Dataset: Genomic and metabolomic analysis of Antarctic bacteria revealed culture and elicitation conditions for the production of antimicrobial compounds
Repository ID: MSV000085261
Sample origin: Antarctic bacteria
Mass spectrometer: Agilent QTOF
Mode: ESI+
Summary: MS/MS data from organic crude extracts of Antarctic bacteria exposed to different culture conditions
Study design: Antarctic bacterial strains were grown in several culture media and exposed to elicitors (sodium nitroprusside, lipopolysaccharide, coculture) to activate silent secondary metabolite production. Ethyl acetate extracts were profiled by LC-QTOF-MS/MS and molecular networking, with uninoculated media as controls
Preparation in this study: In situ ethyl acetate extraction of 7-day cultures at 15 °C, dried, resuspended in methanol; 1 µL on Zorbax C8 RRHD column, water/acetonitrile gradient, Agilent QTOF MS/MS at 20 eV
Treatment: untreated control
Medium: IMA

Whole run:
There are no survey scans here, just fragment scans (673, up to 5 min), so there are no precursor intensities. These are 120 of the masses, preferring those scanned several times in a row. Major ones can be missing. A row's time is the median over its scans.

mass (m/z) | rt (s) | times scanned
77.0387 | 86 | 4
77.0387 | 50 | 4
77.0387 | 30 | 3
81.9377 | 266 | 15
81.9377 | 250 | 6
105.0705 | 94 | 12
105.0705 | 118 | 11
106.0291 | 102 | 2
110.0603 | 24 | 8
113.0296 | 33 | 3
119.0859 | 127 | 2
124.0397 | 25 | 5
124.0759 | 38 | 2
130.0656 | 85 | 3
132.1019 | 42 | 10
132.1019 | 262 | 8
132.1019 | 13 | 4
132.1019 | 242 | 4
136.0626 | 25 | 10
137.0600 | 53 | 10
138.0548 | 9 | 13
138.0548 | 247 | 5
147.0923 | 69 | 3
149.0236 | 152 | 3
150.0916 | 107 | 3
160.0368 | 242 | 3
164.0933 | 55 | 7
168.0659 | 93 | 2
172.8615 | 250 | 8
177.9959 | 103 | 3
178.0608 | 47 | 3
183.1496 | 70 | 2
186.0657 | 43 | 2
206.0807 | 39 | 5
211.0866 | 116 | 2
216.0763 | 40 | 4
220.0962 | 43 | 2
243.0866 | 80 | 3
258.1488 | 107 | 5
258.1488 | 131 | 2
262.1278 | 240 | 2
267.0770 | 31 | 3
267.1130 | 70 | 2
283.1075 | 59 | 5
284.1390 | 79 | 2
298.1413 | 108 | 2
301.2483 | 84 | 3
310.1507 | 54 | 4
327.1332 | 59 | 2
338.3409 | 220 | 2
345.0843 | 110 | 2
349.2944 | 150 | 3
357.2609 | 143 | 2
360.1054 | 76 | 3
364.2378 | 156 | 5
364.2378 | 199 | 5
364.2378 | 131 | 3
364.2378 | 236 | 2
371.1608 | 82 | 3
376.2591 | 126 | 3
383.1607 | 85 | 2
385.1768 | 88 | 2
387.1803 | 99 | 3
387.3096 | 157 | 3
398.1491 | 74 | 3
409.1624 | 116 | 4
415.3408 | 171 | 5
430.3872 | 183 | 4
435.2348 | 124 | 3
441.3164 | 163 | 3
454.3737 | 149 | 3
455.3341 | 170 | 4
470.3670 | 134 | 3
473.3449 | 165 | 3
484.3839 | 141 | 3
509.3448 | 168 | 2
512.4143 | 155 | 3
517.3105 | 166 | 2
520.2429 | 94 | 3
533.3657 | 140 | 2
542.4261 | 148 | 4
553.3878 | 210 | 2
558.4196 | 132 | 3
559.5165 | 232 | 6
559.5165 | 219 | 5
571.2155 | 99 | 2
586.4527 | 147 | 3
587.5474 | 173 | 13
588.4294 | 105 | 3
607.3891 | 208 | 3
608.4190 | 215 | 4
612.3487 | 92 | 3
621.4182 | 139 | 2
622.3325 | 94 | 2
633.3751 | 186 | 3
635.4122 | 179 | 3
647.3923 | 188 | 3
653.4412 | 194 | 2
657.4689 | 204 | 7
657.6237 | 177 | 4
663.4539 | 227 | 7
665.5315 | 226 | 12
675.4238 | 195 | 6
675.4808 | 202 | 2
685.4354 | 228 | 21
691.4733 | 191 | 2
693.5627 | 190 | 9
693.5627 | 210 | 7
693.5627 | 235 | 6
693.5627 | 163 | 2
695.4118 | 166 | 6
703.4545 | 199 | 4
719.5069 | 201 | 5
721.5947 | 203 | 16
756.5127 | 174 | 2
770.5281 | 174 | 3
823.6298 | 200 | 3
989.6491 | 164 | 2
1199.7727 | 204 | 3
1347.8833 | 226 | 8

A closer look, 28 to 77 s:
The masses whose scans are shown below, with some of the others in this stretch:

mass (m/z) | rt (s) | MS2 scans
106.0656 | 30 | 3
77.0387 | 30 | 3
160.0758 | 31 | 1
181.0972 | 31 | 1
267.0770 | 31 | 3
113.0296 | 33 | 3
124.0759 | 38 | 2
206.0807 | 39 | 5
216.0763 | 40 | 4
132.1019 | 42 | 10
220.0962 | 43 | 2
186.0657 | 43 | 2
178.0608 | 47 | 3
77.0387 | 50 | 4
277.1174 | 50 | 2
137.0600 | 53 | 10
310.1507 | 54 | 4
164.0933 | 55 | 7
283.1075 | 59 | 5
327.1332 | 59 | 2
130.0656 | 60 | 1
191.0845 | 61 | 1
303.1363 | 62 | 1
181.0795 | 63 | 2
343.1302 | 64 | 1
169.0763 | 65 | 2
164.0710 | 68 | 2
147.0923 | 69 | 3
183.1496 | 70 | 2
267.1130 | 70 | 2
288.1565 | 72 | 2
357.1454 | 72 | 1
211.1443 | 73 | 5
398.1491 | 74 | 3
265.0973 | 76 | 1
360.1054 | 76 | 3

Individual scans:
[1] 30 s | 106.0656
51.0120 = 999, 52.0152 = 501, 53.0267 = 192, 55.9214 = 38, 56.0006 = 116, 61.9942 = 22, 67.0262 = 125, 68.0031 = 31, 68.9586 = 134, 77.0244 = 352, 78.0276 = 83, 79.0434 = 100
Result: Tentative composition C7H8N+. This ion alone may not settle the call. Much of the strong signal is not assigned to this ion.

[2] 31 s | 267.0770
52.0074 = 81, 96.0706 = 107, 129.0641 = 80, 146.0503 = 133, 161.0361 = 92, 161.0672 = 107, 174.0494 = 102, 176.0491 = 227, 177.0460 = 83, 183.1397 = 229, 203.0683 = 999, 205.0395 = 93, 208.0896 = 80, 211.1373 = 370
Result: Tentative composition C10H16N2NaO3S+. A better scan would help confirm this. (p = 0.69).
Peaks:
  205.0395 C8H10N2NaOS+ (C2H6O2 lost)
  203.0683 C10H12NaO3+ (H4N2S lost)
  176.0491 C8H11NNaS+ (C2H5NO3 lost)
  161.0672 C7H10N2NaO+
Chance of each structure for C10H16N2O3S [M+Na]+:
  Cyclo(L-Pro-OMet), C[S+]([O-])CCC1NC(=O)C2CCCN2C1=O (0.26)
  something else (0.74)

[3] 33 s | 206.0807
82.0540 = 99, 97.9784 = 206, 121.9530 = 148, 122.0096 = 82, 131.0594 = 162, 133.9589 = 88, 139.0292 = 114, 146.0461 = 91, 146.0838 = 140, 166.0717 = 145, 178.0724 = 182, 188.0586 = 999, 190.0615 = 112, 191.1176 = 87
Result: Ion formula C11H12NO3+; adduct and structure open. A better scan would help confirm this.

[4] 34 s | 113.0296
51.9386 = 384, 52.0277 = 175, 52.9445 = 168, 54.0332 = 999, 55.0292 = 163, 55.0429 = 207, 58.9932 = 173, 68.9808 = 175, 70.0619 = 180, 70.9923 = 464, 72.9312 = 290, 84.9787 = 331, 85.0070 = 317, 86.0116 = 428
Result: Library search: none. Formula: undetermined. Low-mass fragments fit 54.0332 C3H4N+.

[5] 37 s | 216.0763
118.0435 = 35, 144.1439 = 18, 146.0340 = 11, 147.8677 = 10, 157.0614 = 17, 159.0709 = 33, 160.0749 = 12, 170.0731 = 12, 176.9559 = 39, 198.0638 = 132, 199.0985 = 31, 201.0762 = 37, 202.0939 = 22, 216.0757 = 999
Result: Tentatively Pirquinozol, O=c1[nH]c2ccccc2c2cc(CO)nn12 or a related isomer (C11H9N3O2, [M+H]+).

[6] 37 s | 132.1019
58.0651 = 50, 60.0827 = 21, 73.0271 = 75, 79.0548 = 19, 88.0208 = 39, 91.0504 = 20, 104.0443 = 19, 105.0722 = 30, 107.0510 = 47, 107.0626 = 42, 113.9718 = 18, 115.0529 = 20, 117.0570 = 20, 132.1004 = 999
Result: Tentative composition C6H14NO2+.

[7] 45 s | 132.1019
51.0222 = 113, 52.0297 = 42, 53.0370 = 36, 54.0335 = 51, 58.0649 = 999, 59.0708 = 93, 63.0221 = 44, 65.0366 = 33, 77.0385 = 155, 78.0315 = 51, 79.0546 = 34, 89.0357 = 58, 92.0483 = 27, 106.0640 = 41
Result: Ion formula C6H14NO2+; adduct and structure open. (p = 0.99).
Peaks:
  63.0221 C5H3+
  58.0649 C3H8N+ (C3H6O2 lost)
  54.0335 C3H4N+
  51.0222 C4H3+

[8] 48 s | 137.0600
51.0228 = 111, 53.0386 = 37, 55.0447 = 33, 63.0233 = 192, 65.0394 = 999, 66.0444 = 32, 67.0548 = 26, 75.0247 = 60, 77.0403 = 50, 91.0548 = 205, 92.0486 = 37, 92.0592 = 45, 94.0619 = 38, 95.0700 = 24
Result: C8H9O2+; most likely C8H8O2 as [M+H]+. No structure assigned. (p = 0.96).
Peaks:
  91.0548 C7H7+ (CH2O2 lost)
  65.0394 C5H5+ (C3H4O2 lost)
  63.0233 C5H3+ (C3H6O2 lost)
  51.0228 C4H3+ (C4H6O2 lost)
Chance of each structure for C8H8O2 [M+H]+:
  Phenylacetic acid, O=C(O)Cc1ccccc1 (0.06)
  2'-Hydroxyacetophenone, CC(=O)c1ccccc1O (0.04)
  something else (0.90)

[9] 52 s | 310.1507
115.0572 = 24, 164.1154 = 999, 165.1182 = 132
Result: C13H20N5O4+; most likely C13H19N5O4 as [M+H]+. No structure assigned. A better scan would help confirm this. (p = 0.76).
Chance of each structure for C13H19N5O4 [M+H]+:
  COC1C(O)C(CO)OC1n1cnc2c(N(C)C)ncnc21 (0.21)
  COC1C(CO)OC(n2cnc3c(N(C)C)ncnc32)C1O (0.11)
  CN(C)c1ncnc2c1ncn2C1OC(CO)C(O)C1(C)O (0.04)
  CN(C)c1ncnc2c1ncn2C1OC(CO)C(C)(O)C1O (0.03)
  something else (0.61)

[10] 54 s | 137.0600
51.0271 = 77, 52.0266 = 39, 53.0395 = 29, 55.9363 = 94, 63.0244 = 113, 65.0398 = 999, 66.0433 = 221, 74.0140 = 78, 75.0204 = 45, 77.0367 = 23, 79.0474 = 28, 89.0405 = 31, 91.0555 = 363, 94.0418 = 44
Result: C8H9O2+; most likely C8H8O2 as [M+H]+. No structure assigned. (p = 0.98).
Peaks:
  91.0555 C7H7+ (CH2O2 lost)
  65.0398 C5H5+ (C3H4O2 lost)
Chance of each structure for C8H8O2 [M+H]+:
  Phenylacetic acid, O=C(O)Cc1ccccc1 (0.06)
  2'-Hydroxyacetophenone, CC(=O)c1ccccc1O (0.04)
  something else (0.90)

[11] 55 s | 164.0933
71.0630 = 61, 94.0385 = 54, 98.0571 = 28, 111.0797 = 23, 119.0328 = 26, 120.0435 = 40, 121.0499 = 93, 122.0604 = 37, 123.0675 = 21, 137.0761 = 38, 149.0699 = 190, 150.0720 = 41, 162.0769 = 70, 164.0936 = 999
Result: Level 3: C7H9N5 | [M+H]+ | 6-dimethylaminopurine or isomer | CN(C)c1ncnc2[nH]cnc12.
Peaks:
  164.0936 C7H10N5+ (precursor)
  123.0675 C5H7N4+ (C2H3N lost)
  121.0499 C5H5N4+ (C2H5N lost)
  94.0385 C4H4N3+ (C3H6N2 lost)

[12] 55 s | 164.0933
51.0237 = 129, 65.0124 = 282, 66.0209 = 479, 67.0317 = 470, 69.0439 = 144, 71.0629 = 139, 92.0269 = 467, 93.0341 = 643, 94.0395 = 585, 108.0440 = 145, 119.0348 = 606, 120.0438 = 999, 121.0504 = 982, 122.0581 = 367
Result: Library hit: 6-dimethylaminopurine; C7H9N5; [M+H]+; CN(C)c1ncnc2[nH]cnc12.
Peaks:
  121.0504 C5H5N4+ (C2H5N lost)
  119.0348 C5H3N4+ (C2H7N lost)
  94.0395 C4H4N3+ (C3H6N2 lost)
  69.0439 C3H5N2+ (C4H5N3 lost)
  65.0124 C3HN2+ (C4H9N3 lost)

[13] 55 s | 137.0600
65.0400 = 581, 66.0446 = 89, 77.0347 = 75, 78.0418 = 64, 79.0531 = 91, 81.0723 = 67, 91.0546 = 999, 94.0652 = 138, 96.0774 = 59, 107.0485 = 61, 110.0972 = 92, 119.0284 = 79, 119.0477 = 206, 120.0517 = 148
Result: C8H9O2+; most likely C8H8O2 as [M+H]+. No structure assigned. (p = 0.90).
Peaks:
  119.0477 C8H7O+ (H2O lost)
  107.0485 C7H7O+ (CH2O lost)
  91.0546 C7H7+ (CH2O2 lost)
  79.0531 C6H7+ (C2H2O2 lost)
Chance of each structure for C8H8O2 [M+H]+:
  Phenylacetic acid, O=C(O)Cc1ccccc1 (0.19)
  Benzyl formate, O=COCc1ccccc1 (0.03)
  Anisaldehyde, COc1ccc(C=O)cc1 (0.03)
  something else (0.75)

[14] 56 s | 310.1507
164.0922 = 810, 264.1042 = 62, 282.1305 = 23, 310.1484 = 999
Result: Tentative composition C13H20N5O4+. A better scan would help confirm this. (p = 0.78).
Peaks:
  310.1484 C13H20N5O4+ (precursor)
  164.0922 C7H10N5+

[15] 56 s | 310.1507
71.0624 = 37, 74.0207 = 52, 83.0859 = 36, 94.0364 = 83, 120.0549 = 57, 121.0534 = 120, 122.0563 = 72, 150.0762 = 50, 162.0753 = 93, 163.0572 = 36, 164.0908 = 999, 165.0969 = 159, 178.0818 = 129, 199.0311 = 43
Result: Tentative composition C13H20N5O4+. A better scan would help confirm this. (p = 0.77).
Peaks:
  178.0818 C5H12N3O4+
  164.0908 C6H14NO4+
  120.0549 C6H6N3+

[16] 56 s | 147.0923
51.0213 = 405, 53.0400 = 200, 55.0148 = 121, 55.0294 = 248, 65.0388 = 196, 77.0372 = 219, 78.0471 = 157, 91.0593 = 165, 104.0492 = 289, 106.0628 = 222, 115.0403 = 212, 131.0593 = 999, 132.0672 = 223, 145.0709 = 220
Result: [M+H]+ of C9H10N2; best candidate, uncertain: Dimethylbenzimidazole, Cc1cc2nc[nH]c2cc1C. (p = 0.58). Likely class: Benzimidazoles.
Peaks:
  131.0593 C8H7N2+ (CH4 lost)
  104.0492 C7H6N+ (C2H5N lost)
  77.0372 C6H5+ (C3H6N2 lost)
  65.0388 C5H5+ (C4H6N2 lost)
  55.0294 C2H3N2+ (C7H8 lost)
  53.0400 C4H5+ (C5H6N2 lost)
  51.0213 C4H3+ (C5H8N2 lost)
Chance of each structure for C9H10N2 [M+H]+:
  Dimethylbenzimidazole, Cc1cc2nc[nH]c2cc1C (0.58)
  something else (0.42)

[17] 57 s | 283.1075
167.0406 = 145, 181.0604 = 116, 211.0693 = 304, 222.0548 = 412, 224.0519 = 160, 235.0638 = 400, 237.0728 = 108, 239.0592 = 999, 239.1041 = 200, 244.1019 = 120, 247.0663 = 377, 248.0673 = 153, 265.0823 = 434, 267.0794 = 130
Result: Tentative composition C16H15N2O3+. A better scan would help confirm this. (p = 0.70).
Peaks:
  222.0548 C14H8NO2+ (C2H7NO lost)
  181.0604 C8H9N2O3+
Chance of each structure for C16H14N2O3 [M+H]+:
  (1-methyl-5-nitro-3-phenylindol-2-yl)methanol, Cn1c(CO)c(-c2ccccc2)c2cc([N+](=O)[O-])ccc21 (0.26)
  something else (0.74)

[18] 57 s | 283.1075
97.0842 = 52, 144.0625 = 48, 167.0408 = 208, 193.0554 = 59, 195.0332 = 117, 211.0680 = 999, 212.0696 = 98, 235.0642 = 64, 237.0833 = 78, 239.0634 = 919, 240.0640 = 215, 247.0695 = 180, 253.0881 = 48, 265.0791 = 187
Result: Tentative composition C16H15N2O3+. A better scan would help confirm this. Much of the strong signal is not assigned to this ion.

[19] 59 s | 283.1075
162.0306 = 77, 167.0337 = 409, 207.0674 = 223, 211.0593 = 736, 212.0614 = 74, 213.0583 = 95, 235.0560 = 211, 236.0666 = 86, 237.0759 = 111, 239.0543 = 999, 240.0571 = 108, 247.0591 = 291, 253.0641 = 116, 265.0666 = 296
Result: Ion formula C16H15N2O3+; adduct and structure open. A better scan would help confirm this. Much of the strong signal is not assigned to this ion.

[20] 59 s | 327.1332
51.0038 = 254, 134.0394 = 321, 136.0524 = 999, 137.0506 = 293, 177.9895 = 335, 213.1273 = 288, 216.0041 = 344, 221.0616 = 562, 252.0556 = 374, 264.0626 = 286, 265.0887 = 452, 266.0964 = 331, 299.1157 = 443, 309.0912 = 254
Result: Tentative composition C18H19N2O4+. This ion alone may not settle the call.

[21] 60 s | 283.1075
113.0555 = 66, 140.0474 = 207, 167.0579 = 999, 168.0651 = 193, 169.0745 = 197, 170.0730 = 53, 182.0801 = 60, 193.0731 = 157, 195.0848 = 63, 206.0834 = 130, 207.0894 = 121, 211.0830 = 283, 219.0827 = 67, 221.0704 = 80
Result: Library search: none. Tentative formulas, best first: C13H16FN2O4+ 0.12.

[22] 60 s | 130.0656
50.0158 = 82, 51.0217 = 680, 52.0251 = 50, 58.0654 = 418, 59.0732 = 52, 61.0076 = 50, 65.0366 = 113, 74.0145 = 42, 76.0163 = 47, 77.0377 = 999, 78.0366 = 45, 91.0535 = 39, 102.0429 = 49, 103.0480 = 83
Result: Ion formula C9H8N+; adduct and structure open. (p = 1.00).
Peaks:
  77.0377 C6H5+ (C3H3N lost)
  51.0217 C4H3+ (C5H5N lost)

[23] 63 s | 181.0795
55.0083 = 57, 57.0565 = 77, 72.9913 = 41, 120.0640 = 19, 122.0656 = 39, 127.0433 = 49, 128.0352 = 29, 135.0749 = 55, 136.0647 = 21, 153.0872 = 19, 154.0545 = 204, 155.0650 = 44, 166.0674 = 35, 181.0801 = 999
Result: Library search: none. Formula: undetermined. Precursor loses CH2O2 to 135.0749. Low-mass fragments fit 120.0640 C4H10NO3+.

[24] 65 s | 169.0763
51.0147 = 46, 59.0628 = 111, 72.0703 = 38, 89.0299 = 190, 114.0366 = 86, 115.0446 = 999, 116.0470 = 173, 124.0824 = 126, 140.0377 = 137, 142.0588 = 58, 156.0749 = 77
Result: Ion formula C11H9N2+; adduct and structure open. A better scan would help confirm this.

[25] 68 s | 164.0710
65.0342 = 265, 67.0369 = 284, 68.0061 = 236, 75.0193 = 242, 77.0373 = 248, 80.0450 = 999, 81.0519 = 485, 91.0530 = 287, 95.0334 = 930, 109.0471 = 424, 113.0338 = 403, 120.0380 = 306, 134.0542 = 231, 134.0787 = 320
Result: Ion formula C9H10NO2+; adduct and structure open. A better scan would help confirm this. Much of the strong signal is not assigned to this ion.

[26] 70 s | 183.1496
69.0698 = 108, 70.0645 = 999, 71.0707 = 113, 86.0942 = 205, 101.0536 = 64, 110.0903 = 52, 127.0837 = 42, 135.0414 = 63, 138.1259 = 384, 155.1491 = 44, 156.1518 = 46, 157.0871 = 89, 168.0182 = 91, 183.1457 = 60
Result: C10H19N2O+; most likely C10H18N2O as [M+H]+. No structure assigned. (p = 0.84).
Peaks:
  138.1259 C9H16N+ (CH3NO lost)
  70.0645 C4H8N+
  69.0698 C5H9+

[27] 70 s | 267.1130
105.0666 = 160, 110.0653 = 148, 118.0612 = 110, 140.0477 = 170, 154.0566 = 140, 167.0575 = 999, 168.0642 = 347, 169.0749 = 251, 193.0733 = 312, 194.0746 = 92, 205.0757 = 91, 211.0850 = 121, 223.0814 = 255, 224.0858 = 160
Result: Ion formula C16H15N2O2+; adduct and structure open. A better scan would help confirm this. Much of the strong signal is not assigned to this ion.

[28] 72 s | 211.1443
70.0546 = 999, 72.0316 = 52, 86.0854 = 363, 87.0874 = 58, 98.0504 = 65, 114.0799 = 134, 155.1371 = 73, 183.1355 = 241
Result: Tentative composition C11H19N2O2+. A better scan would help confirm this.

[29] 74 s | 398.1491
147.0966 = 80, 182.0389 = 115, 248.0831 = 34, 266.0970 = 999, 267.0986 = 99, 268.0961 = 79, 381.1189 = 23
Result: [M+H]+ of C16H23N5O5S; best candidate, uncertain: 2-Methylthioribosyl-trans-zeatin, CSc1nc(NCC=C(C)CO)c2ncn(C3OC(CO)C(O)C3O)c2n1. A better scan would help confirm this. (p = 0.65).
Peaks:
  268.0961 C8H18N3O5S+
  266.0970 C12H16N3O2S+
Chance of each structure for C16H23N5O5S [M+H]+:
  2-Methylthioribosyl-trans-zeatin, CSc1nc(NCC=C(C)CO)c2ncn(C3OC(CO)C(O)C3O)c2n1 (0.65)
  something else (0.35)

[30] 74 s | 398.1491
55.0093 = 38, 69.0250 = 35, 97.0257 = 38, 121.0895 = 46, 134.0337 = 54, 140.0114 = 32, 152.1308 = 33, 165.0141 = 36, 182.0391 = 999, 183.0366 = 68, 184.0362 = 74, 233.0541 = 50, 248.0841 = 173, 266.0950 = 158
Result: [M+H]+ of C16H23N5O5S; best candidate, uncertain: 2-Methylthioribosyl-trans-zeatin, CSc1nc(NCC=C(C)CO)c2ncn(C3OC(CO)C(O)C3O)c2n1. A better scan would help confirm this. (p = 0.65).
Peaks:
  266.0950 C12H16N3O2S+
  248.0841 C12H14N3OS+
  233.0541 C11H9N2O4+
  134.0337 C6H4N3O+
Chance of each structure for C16H23N5O5S [M+H]+:
  2-Methylthioribosyl-trans-zeatin, CSc1nc(NCC=C(C)CO)c2ncn(C3OC(CO)C(O)C3O)c2n1 (0.65)
  something else (0.35)

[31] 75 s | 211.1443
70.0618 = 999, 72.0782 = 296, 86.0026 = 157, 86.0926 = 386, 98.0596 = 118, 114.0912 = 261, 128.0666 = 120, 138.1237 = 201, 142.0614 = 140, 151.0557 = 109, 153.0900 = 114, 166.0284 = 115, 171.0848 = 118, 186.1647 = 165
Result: Ion formula C11H19N2O2+; adduct and structure open. Much of the strong signal is not assigned to this ion.

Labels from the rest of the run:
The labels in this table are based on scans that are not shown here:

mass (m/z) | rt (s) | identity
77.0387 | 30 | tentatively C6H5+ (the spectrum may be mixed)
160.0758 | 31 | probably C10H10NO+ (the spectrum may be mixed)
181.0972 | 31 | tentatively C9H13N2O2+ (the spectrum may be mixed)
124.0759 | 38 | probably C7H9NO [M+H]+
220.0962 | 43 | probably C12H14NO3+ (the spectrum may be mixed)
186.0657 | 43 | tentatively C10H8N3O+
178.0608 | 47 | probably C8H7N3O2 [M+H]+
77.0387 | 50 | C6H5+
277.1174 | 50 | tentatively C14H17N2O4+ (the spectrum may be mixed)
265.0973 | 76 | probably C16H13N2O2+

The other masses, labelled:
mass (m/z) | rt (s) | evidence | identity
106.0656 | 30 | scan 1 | tentatively C7H8N+ (the spectrum may be mixed)
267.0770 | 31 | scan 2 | tentatively C10H16N2NaO3S+
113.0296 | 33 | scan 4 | unassigned
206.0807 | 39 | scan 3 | probably C11H12NO3+
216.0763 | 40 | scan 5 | tentatively Pirquinozol or an isomer, C11H9N3O2 [M+H]+
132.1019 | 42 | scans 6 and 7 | tentatively C6H14NO2+
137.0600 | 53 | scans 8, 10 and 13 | probably C8H8O2 [M+H]+
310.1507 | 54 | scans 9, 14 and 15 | probably C13H19N5O4 [M+H]+
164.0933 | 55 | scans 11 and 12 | putatively 6-dimethylaminopurine, C7H9N5 [M+H]+
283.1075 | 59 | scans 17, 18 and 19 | tentatively C16H15N2O3+
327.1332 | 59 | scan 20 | tentatively C18H19N2O4+
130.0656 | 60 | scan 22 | C9H8N+
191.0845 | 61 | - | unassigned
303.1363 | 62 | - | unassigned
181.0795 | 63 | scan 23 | unassigned
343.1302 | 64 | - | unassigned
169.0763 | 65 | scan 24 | probably C11H9N2+
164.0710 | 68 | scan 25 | probably C9H10NO2+ (the spectrum may be mixed)
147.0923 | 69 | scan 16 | tentatively Dimethylbenzimidazole, C9H10N2 [M+H]+
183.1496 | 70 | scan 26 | probably C10H18N2O [M+H]+
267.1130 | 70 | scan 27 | probably C16H15N2O2+ (the spectrum may be mixed)
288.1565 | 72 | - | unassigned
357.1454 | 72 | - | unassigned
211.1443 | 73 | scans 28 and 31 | tentatively C11H19N2O2+
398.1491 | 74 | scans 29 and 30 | tentatively 2-Methylthioribosyl-trans-zeatin, C16H23N5O5S [M+H]+
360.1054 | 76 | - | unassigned